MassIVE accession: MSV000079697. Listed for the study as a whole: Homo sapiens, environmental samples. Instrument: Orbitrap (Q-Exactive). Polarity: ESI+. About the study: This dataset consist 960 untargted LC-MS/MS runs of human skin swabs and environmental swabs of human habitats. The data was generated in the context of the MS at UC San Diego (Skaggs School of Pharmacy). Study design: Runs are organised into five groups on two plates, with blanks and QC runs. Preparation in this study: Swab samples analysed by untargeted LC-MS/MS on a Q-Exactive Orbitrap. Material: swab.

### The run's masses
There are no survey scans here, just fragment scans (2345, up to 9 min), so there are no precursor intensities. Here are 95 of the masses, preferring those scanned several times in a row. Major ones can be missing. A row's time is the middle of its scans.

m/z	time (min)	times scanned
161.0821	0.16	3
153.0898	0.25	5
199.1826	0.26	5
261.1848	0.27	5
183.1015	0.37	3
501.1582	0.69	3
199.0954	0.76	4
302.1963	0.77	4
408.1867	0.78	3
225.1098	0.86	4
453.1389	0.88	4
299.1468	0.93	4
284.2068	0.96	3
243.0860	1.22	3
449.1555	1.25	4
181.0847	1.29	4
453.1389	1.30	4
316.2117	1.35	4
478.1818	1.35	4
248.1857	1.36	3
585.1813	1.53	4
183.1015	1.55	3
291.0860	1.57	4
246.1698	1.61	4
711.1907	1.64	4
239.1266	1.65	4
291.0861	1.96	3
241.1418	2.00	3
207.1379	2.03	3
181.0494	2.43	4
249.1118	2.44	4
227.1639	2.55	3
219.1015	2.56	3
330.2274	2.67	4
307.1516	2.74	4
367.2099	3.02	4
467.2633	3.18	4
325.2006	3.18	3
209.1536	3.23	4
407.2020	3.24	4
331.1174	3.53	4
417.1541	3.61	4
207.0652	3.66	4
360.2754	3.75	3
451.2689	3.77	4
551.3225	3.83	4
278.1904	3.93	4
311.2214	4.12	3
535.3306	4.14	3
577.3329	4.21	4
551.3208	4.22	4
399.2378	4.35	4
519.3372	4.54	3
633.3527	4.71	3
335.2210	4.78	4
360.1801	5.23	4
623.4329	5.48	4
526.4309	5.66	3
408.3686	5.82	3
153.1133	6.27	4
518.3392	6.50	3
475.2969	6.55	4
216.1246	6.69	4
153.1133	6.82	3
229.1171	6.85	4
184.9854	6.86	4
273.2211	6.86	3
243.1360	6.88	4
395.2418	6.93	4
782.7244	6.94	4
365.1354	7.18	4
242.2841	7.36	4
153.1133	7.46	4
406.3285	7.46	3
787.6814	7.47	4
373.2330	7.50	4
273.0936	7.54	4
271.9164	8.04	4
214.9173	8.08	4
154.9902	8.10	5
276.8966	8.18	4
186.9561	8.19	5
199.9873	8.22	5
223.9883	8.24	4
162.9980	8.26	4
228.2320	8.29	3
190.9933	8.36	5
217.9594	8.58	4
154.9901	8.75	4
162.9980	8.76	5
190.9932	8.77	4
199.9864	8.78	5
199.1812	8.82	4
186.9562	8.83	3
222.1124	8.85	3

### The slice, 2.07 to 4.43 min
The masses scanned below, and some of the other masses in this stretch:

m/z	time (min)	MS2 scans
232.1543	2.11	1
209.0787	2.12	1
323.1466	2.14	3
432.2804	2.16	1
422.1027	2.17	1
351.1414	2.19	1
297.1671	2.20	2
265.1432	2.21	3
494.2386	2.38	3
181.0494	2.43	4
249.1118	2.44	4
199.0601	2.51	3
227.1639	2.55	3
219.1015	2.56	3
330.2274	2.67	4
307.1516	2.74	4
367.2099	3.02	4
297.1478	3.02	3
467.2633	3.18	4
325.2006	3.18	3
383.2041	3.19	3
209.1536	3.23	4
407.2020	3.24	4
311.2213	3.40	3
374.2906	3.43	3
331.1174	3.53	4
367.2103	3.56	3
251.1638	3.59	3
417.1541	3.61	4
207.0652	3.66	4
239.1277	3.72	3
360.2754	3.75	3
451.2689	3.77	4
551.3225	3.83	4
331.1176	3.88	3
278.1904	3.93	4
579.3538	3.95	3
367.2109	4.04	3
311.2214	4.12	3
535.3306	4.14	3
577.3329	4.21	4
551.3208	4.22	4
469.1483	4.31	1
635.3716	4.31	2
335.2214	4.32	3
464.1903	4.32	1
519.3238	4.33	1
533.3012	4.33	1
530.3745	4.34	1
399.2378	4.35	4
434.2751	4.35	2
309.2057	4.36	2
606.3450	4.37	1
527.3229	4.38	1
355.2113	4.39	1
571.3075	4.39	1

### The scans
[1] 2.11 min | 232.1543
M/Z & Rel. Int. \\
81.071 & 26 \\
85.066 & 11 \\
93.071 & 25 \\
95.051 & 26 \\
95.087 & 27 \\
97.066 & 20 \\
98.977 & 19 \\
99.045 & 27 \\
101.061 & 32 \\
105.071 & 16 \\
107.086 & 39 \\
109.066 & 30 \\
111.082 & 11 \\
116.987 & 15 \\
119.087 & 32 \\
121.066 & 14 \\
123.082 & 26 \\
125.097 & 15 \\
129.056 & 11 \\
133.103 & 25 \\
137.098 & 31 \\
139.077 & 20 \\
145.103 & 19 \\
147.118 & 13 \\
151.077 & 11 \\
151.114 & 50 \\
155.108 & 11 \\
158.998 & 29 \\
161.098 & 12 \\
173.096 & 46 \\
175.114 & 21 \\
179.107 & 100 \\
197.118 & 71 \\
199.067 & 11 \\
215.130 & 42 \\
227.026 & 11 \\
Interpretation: Composition C11H22NO4+; not identified further. This scan alone may not settle the call.

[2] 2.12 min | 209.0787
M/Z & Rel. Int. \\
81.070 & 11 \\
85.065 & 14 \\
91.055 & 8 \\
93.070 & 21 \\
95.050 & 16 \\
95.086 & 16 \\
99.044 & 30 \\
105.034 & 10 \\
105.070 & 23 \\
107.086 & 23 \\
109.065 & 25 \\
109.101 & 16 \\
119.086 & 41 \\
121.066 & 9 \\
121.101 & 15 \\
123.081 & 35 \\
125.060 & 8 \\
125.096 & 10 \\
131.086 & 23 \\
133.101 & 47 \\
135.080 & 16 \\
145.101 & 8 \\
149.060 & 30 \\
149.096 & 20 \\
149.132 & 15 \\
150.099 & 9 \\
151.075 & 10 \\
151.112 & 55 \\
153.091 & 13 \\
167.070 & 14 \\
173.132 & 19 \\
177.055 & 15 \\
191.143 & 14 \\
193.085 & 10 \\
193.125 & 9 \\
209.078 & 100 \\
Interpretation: Ion C9H14NaO4+, likely [M+Na]+ of C9H14O4; structure open. This ion alone may not settle the call.
Peak assignments:
  m/z 81.070 C6H9+
  m/z 85.065 C5H9O+
  m/z 91.055 C7H7+
  m/z 93.070 C7H9+
  m/z 95.050 C6H7O+
  m/z 95.086 C7H11+
  m/z 99.044 C5H7O2+
  m/z 105.034 C7H5O+
  m/z 105.070 C8H9+
  m/z 107.086 C8H11+
  m/z 109.065 C7H9O+
  m/z 125.060 C7H9O2+ (C2H5NaO2 lost)
  m/z 149.060 C9H9O2+
  m/z 151.075 C9H11O2+
  m/z 167.070 C9H11O3+
  m/z 209.078 C9H14NaO4+ (precursor)

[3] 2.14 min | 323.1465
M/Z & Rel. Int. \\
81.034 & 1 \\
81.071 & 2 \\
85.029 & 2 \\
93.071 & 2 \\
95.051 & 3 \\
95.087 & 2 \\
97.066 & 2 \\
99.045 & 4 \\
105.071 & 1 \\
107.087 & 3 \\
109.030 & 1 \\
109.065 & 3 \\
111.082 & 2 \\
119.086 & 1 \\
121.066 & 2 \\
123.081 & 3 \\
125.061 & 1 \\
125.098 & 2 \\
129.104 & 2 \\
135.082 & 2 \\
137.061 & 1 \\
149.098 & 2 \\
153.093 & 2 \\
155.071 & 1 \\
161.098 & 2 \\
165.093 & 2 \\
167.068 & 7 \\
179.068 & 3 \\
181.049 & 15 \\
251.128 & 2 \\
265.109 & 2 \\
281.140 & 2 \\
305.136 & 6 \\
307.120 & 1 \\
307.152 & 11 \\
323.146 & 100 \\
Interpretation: Precursor loses H2O to 305.136. Fragments with one fitting formula: 119.086 C9H11+, 109.065 C7H9O+, 99.045 C5H7O2+. Formula candidates: C15H24NaO6+ 0.15. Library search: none.

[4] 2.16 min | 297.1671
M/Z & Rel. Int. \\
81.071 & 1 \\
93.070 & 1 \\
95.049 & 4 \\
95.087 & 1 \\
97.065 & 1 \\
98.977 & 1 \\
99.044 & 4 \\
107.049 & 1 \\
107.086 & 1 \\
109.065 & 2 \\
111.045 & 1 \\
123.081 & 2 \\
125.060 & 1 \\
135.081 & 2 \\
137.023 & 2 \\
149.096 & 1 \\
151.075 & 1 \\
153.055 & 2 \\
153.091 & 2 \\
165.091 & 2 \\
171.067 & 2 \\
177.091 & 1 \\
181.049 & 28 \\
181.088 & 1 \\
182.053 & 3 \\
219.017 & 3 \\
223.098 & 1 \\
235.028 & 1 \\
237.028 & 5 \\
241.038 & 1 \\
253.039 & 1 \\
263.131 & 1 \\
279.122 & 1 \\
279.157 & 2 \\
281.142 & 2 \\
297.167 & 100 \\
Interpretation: Ion formula probably C14H26NaO5+.

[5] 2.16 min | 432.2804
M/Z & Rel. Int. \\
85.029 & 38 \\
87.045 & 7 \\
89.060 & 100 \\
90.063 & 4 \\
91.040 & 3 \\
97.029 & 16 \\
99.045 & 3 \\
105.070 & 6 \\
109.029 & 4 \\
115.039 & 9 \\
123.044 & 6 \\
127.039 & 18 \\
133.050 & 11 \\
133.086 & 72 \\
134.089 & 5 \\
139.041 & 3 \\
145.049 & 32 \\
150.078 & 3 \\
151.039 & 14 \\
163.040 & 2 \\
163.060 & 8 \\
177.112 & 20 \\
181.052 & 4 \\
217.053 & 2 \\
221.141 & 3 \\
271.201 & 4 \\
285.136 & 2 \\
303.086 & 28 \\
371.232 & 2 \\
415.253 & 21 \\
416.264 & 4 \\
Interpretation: Tentatively Nonaethylene glycol, OCCOCCOCCOCCOCCOCCOCCOCCOCCO (C18H38O10, [M+NH4]+). Class: Organooxygen compounds.
Peak assignments:
  m/z 85.029 C4H5O2+
  m/z 87.045 C4H7O2+
  m/z 89.060 C4H9O2+
  m/z 97.029 C5H5O2+
  m/z 105.070 C8H9+
  m/z 115.039 C5H7O3+
  m/z 123.044 C7H7O2+
  m/z 127.039 C6H7O3+
  m/z 133.050 C5H9O4+
  m/z 145.049 C6H9O4+
  m/z 151.039 C8H7O3+
  m/z 163.060 C6H11O5+
  m/z 177.112 C8H17O4+
  m/z 415.253 C18H39O10+ (NH3 lost)
Candidates for C18H38O10 [M+NH4]+, with the chance of each:
  Nonaethylene glycol, OCCOCCOCCOCCOCCOCCOCCOCCOCCO, p=0.69
  not listed, p=0.31

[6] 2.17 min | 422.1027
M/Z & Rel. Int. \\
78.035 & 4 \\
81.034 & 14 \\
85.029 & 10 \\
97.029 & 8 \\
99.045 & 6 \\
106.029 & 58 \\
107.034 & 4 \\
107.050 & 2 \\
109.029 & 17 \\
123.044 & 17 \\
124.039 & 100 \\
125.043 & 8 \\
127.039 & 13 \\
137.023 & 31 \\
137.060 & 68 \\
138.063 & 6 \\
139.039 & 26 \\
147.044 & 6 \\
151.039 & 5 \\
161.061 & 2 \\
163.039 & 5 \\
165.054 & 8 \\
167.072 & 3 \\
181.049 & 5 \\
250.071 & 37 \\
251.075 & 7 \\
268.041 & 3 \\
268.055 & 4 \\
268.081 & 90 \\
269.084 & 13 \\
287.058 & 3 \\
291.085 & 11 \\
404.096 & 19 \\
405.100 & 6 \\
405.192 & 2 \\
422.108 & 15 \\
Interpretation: Fragments with one fitting formula: 139.039 C7H7O3+, 127.039 C6H7O3+, 124.039 C6H6NO2+, 123.044 C7H7O2+, 109.029 C6H5O2+, 99.045 C5H7O2+, 97.029 C5H5O2+, 85.029 C4H5O2+, 81.034 C5H5O+. Formula candidates: C18H20N3O7S+ 0.22. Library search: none.

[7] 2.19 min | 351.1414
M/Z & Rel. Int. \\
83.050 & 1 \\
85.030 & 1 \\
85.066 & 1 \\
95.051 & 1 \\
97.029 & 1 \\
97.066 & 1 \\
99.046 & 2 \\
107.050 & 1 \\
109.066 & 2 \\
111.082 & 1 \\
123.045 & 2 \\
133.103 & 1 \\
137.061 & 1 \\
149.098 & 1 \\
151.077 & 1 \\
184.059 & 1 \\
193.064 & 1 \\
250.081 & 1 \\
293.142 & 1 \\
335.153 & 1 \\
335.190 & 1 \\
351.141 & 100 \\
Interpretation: Ion formula probably C16H24NaO7+. This scan alone may not settle the call.

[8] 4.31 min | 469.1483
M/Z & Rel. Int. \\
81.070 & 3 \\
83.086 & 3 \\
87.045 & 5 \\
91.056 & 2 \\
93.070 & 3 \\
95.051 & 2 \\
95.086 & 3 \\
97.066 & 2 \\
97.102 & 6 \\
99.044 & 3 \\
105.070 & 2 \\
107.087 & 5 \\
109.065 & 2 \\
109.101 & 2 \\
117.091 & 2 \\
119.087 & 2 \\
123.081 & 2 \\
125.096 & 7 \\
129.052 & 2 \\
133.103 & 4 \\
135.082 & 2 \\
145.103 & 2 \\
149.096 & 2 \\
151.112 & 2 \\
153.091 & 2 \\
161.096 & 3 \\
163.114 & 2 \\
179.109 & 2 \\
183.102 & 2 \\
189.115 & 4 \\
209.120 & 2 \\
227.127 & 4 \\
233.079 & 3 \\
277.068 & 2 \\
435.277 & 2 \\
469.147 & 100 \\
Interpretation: Ion formula probably C23H26NaO9+.
Peak assignments:
  m/z 81.070 C6H9+
  m/z 83.086 C6H11+
  m/z 87.045 C4H7O2+
  m/z 93.070 C7H9+
  m/z 95.086 C7H11+
  m/z 97.102 C7H13+
  m/z 99.044 C5H7O2+
  m/z 105.070 C8H9+
  m/z 109.065 C7H9O+
  m/z 109.101 C8H13+
  m/z 117.091 C6H13O2+
  m/z 129.052 C4H10NaO3+
  m/z 151.112 C10H15O+
  m/z 153.091 C9H13O2+
  m/z 161.096 C11H13O+
  m/z 183.102 C10H15O3+
  m/z 227.127 C12H19O4+
  m/z 233.079 C11H14NaO4+
  m/z 277.068 C12H14NaO6+
  m/z 469.147 C23H26NaO9+ (precursor)

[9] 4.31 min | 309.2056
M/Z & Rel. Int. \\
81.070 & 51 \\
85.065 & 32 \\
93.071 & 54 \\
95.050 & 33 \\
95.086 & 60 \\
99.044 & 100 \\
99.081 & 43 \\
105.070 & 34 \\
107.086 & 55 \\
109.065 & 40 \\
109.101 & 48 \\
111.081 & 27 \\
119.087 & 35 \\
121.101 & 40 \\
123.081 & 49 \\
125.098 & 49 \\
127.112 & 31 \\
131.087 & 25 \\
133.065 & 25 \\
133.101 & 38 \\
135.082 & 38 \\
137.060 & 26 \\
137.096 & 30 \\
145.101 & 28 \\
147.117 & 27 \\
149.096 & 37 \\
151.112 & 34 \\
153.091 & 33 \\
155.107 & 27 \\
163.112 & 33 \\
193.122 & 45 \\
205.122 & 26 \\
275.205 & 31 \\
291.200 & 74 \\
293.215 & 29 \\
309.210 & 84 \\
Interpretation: Fragments with one fitting formula: 155.107 C9H15O2+, 151.112 C10H15O+, 147.117 C11H15+, 145.101 C11H13+, 137.096 C9H13O+, 127.112 C8H15O+, 111.081 C7H11O+, 109.101 C8H13+, 109.065 C7H9O+, 107.086 C8H11+, 105.070 C8H9+, 99.081 C6H11O+, 99.044 C5H7O2+, 95.086 C7H11+, 95.050 C6H7O+, 85.065 C5H9O+, 81.070 C6H9+. No confident formula. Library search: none.

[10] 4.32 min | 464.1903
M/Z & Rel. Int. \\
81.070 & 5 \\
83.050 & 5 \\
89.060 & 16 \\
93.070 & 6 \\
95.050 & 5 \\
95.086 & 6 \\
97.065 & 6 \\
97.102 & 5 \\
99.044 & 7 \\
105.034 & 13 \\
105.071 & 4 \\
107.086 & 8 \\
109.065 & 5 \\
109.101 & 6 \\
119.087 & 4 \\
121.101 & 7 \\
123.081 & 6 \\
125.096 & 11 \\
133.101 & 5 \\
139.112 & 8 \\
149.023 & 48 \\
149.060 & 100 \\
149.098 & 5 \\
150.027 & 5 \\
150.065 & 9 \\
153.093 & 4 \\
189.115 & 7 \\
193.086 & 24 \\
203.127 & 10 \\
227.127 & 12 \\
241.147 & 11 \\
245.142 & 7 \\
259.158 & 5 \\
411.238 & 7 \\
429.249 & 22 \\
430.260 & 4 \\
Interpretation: Ion C23H30NO9+, likely [M+NH4]+ of C23H26O9; structure open.
Peak assignments:
  m/z 81.070 C6H9+
  m/z 83.050 C5H7O+
  m/z 89.060 C4H9O2+
  m/z 93.070 C7H9+
  m/z 95.050 C6H7O+
  m/z 95.086 C7H11+
  m/z 97.065 C6H9O+
  m/z 97.102 C7H13+
  m/z 99.044 C5H7O2+
  m/z 105.034 C7H5O+
  m/z 107.086 C8H11+
  m/z 109.065 C7H9O+
  m/z 109.101 C8H13+
  m/z 139.112 C9H15O+
  m/z 149.023 C8H5O3+
  m/z 149.060 C9H9O2+
  m/z 193.086 C11H13O3+
  m/z 203.127 C10H19O4+
  m/z 227.127 C12H19O4+
  m/z 241.147 C16H19NO+•

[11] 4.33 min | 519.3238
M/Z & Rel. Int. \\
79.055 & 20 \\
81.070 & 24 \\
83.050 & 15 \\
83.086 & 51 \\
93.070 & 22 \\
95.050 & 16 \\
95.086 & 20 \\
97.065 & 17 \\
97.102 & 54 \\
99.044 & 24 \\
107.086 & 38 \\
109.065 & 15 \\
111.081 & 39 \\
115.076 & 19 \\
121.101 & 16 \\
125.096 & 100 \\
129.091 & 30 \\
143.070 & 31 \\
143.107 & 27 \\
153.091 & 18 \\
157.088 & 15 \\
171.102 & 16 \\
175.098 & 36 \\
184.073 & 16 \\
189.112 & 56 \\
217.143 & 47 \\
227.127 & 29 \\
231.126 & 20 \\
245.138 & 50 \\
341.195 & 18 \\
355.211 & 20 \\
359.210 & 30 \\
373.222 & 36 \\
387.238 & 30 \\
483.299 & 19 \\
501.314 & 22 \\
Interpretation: Precursor loses H2O to 501.314. Fragments with one fitting formula: 171.102 C9H15O3+, 143.107 C8H15O2+, 143.070 C7H11O3+, 129.091 C7H13O2+, 115.076 C6H11O2+, 111.081 C7H11O+, 109.065 C7H9O+, 107.086 C8H11+, 99.044 C5H7O2+, 97.102 C7H13+, 97.065 C6H9O+, 95.086 C7H11+, 93.070 C7H9+, 83.086 C6H11+, 83.050 C5H7O+, 81.070 C6H9+, 79.055 C6H7+. No confident formula. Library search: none.

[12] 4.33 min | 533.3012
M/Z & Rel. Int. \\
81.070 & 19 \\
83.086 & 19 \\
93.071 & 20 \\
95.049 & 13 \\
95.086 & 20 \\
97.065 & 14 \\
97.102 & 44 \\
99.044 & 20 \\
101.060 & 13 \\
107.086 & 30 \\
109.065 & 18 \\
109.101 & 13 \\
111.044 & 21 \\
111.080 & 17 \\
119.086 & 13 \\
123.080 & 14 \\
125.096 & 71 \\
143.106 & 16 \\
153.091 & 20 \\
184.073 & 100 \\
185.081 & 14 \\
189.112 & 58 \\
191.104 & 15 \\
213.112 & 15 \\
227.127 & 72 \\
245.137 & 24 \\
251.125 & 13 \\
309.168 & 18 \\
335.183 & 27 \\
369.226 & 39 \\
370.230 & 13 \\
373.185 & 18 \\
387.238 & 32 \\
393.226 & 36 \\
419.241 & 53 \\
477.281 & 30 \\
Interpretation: Fragments with one fitting formula: 119.086 C9H11+, 111.080 C7H11O+, 111.044 C6H7O2+, 109.101 C8H13+, 109.065 C7H9O+, 107.086 C8H11+, 101.060 C5H9O2+, 99.044 C5H7O2+, 97.102 C7H13+, 97.065 C6H9O+, 95.086 C7H11+, 95.049 C6H7O+, 93.071 C7H9+, 83.086 C6H11+, 81.070 C6H9+. No confident formula. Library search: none.

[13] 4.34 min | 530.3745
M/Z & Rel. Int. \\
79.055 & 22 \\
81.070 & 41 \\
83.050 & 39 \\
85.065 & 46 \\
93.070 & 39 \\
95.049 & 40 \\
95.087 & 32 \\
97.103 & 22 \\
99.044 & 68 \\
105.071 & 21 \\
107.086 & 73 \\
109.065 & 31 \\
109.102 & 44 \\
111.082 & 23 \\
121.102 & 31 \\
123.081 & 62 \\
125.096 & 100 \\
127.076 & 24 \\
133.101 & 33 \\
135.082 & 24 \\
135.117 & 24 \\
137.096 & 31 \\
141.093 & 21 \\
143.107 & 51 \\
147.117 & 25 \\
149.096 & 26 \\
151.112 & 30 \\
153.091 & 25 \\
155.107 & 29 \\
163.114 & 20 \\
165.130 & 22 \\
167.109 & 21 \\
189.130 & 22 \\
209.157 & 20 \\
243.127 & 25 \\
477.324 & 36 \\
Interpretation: Fragments with one fitting formula: 155.107 C9H15O2+, 151.112 C10H15O+, 147.117 C11H15+, 137.096 C9H13O+, 135.117 C10H15+, 127.076 C7H11O2+, 109.102 C8H13+, 109.065 C7H9O+, 107.086 C8H11+, 99.044 C5H7O2+, 95.049 C6H7O+, 93.070 C7H9+, 85.065 C5H9O+, 83.050 C5H7O+, 81.070 C6H9+. No confident formula. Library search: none.

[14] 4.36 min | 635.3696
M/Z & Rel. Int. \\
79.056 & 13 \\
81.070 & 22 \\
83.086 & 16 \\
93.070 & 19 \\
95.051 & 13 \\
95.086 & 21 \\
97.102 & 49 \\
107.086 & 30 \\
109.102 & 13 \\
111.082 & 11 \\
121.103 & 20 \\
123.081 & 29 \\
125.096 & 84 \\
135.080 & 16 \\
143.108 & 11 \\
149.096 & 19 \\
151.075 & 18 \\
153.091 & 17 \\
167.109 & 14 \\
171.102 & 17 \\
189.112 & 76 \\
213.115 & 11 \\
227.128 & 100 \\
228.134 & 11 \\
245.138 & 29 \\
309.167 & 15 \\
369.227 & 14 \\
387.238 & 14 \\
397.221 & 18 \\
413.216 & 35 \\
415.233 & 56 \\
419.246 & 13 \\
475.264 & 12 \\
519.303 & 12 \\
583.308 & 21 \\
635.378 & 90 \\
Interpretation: Fragments with one fitting formula: 171.102 C9H15O3+, 109.102 C8H13+, 107.086 C8H11+, 97.102 C7H13+, 95.086 C7H11+, 93.070 C7H9+, 83.086 C6H11+, 81.070 C6H9+. Formula candidates: C35H56O8P+ 0.43. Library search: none.

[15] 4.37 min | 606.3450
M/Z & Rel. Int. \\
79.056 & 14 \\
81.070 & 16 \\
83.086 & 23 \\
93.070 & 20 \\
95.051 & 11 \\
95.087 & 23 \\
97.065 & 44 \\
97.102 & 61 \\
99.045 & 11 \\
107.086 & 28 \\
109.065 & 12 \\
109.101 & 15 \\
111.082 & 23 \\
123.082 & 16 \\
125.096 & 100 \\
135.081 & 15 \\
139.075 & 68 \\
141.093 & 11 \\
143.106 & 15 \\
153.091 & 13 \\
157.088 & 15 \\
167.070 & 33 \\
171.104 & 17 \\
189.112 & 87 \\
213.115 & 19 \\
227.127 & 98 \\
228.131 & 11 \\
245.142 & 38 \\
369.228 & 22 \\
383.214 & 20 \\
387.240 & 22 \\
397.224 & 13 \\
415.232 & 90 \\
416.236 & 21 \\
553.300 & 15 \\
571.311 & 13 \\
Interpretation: Ion formula probably C29H52NO12+.
Peak assignments:
  m/z 81.070 C6H9+
  m/z 83.086 C6H11+
  m/z 93.070 C7H9+
  m/z 97.065 C6H9O+
  m/z 97.102 C7H13+
  m/z 99.045 C5H7O2+
  m/z 107.086 C8H11+
  m/z 109.065 C7H9O+
  m/z 109.101 C8H13+
  m/z 139.075 C8H11O2+
  m/z 143.106 C8H15O2+
  m/z 153.091 C9H13O2+
  m/z 157.088 C11H11N+•
  m/z 167.070 C9H11O3+
  m/z 171.104 C12H13N+•
  m/z 189.112 C9H17O4+
  m/z 213.115 C14H15NO+•
  m/z 227.127 C12H19O4+
  m/z 245.142 C15H19NO2+•
  m/z 369.228 C20H33O6+
  m/z 387.240 C20H35O7+
  m/z 397.224 C21H33O7+
  m/z 415.232 C21H35O8+
  m/z 553.300 C29H45O10+ (2 H2O + NH3 lost)
  m/z 571.311 C29H47O11+ (H2O + NH3 lost)

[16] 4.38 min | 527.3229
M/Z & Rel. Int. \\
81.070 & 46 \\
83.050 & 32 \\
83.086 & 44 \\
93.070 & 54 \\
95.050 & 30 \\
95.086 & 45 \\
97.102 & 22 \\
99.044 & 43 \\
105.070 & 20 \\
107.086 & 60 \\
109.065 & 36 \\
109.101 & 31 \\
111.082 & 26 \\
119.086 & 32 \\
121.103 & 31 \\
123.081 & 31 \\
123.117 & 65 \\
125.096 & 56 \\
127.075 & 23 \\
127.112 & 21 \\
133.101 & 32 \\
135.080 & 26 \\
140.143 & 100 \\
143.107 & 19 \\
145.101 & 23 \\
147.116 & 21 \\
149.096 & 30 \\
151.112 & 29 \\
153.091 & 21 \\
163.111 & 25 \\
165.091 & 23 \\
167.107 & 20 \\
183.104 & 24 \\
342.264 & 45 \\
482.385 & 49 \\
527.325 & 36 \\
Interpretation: Fragments with one fitting formula: 151.112 C10H15O+, 147.116 C11H15+, 145.101 C11H13+, 143.107 C8H15O2+, 140.143 C9H18N+, 127.112 C8H15O+, 127.075 C7H11O2+, 123.117 C9H15+, 119.086 C9H11+, 109.101 C8H13+, 109.065 C7H9O+, 107.086 C8H11+, 105.070 C8H9+, 99.044 C5H7O2+, 97.102 C7H13+, 95.086 C7H11+, 95.050 C6H7O+, 93.070 C7H9+, 83.086 C6H11+, 83.050 C5H7O+, 81.070 C6H9+. Formula candidates: C29H43N4O5+ 0.08. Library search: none.

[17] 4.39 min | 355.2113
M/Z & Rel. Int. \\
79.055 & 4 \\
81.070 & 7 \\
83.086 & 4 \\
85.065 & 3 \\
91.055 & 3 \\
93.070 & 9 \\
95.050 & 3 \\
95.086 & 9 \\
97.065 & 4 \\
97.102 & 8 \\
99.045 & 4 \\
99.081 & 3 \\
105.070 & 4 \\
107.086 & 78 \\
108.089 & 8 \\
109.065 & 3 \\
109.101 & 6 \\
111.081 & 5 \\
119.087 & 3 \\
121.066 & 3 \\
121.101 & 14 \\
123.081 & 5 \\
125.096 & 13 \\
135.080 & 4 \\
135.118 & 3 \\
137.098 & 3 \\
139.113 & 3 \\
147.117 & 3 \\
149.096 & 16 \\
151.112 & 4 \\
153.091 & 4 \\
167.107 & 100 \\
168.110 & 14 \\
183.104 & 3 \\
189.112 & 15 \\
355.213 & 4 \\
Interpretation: Ion C19H31O6+, likely [M+H]+ of C19H30O6; structure open.
Peak assignments:
  m/z 81.070 C6H9+
  m/z 93.070 C7H9+
  m/z 95.086 C7H11+
  m/z 97.102 C7H13+
  m/z 107.086 C8H11+
  m/z 109.101 C8H13+
  m/z 111.081 C7H11O+
  m/z 167.107 C10H15O2+
  m/z 189.112 C9H17O4+
  m/z 355.213 C19H31O6+ (precursor)

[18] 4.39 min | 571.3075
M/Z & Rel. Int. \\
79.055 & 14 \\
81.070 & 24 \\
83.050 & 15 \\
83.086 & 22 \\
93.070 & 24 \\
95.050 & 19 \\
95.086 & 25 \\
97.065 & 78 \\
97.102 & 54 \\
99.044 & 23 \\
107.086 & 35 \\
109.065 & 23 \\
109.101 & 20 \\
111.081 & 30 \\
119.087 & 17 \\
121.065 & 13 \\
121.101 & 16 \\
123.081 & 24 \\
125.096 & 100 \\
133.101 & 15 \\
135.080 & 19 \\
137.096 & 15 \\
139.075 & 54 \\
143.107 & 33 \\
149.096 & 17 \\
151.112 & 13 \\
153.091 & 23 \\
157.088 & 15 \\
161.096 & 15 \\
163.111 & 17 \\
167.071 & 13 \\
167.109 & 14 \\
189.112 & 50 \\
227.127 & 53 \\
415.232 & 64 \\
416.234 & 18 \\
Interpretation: Ion formula probably C29H47O11+. This scan alone may not settle the call.
Peak assignments:
  m/z 79.055 C6H7+
  m/z 81.070 C6H9+
  m/z 83.050 C5H7O+
  m/z 83.086 C6H11+
  m/z 93.070 C7H9+
  m/z 95.050 C6H7O+
  m/z 95.086 C7H11+
  m/z 97.065 C6H9O+
  m/z 97.102 C7H13+
  m/z 99.044 C5H7O2+
  m/z 107.086 C8H11+
  m/z 109.065 C7H9O+
  m/z 109.101 C8H13+
  m/z 111.081 C7H11O+
  m/z 121.065 C8H9O+
  m/z 137.096 C9H13O+
  m/z 139.075 C8H11O2+
  m/z 143.107 C8H15O2+
  m/z 151.112 C10H15O+
  m/z 153.091 C9H13O2+
  m/z 161.096 C11H13O+
  m/z 163.111 C11H15O+
  m/z 167.071 C9H11O3+
  m/z 189.112 C9H17O4+
  m/z 227.127 C12H19O4+
  m/z 415.232 C21H35O8+

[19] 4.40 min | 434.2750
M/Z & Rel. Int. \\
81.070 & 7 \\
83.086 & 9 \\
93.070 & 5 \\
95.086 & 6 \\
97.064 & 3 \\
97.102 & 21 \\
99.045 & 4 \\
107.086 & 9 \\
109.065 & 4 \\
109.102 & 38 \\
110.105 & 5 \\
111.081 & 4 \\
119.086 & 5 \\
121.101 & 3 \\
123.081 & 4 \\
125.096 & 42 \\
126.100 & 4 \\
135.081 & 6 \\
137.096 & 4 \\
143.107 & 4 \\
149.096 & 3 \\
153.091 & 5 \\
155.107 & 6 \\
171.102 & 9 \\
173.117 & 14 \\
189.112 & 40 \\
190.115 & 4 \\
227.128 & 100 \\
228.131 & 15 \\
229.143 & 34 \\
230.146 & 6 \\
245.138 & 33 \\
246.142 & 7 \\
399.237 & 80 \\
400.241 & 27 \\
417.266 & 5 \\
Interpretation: Ion C21H40NO8+, likely [M+NH4]+ of C21H36O8; structure open.
Peak assignments:
  m/z 81.070 C6H9+
  m/z 83.086 C6H11+
  m/z 93.070 C7H9+
  m/z 95.086 C7H11+
  m/z 97.102 C7H13+
  m/z 107.086 C8H11+
  m/z 109.102 C8H13+
  m/z 119.086 C9H11+
  m/z 137.096 C9H13O+
  m/z 143.107 C8H15O2+
  m/z 153.091 C9H13O2+
  m/z 155.107 C9H15O2+
  m/z 171.102 C9H15O3+
  m/z 173.117 C9H17O3+
  m/z 189.112 C9H17O4+
  m/z 227.128 C12H19O4+
  m/z 229.143 C12H21O4+
  m/z 245.138 C12H21O5+
  m/z 399.237 C21H35O7+ (H2O + NH3 lost)

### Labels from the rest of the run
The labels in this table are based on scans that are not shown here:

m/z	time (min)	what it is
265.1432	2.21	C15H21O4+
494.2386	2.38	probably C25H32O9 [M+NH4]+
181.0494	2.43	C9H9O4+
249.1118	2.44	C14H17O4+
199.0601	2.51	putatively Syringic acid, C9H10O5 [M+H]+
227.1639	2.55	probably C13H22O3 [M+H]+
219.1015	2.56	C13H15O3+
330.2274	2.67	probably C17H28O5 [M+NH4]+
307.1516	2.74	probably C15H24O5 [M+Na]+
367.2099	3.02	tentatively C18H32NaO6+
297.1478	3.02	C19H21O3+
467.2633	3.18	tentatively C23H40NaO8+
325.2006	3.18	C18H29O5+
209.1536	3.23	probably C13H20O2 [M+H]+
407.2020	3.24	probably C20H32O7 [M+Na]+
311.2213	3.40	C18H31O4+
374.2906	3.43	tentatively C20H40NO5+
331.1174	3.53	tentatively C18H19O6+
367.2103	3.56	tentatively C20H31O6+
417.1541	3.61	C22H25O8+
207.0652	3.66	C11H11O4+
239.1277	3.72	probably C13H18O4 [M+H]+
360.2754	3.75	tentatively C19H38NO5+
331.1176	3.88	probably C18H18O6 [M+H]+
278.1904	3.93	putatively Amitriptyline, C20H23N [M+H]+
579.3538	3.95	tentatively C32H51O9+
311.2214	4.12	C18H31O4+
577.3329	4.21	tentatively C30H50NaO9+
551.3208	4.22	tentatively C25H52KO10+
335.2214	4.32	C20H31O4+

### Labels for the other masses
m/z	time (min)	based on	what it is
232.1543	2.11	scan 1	probably C11H22NO4+
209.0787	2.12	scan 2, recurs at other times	probably C9H14O4 [M+Na]+ (perhaps background, or a peak's tail)
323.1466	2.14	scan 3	unknown
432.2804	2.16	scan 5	tentatively Nonaethylene glycol, C18H38O10 [M+NH4]+, usually a lab contaminant
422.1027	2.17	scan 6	unknown
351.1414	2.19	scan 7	tentatively C16H24NaO7+
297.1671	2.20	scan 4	tentatively C14H26NaO5+
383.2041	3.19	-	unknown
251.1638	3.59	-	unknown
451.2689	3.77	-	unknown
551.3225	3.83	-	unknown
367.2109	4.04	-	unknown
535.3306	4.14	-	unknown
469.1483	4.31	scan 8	tentatively C23H26NaO9+
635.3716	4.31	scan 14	unknown
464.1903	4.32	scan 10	probably C23H26O9 [M+NH4]+
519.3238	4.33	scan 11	unknown
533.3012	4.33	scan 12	unknown
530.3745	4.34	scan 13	unknown
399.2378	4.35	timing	probably [M+H-H2O]+ of the molecule that gives 434.2751 (C21H36O8)
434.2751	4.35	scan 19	probably C21H36O8 [M+NH4]+
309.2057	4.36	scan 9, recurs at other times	unknown (perhaps background, or a peak's tail)
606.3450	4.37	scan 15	tentatively C29H52NO12+
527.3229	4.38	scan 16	unknown
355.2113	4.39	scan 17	probably C19H30O6 [M+H]+
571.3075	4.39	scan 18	tentatively C29H47O11+

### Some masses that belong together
- At 4.35 min, 2 masses probably come from one molecule, C21H36O8: 434.2751 [M+NH4]+ and 399.2378 [M+H-H2O]+.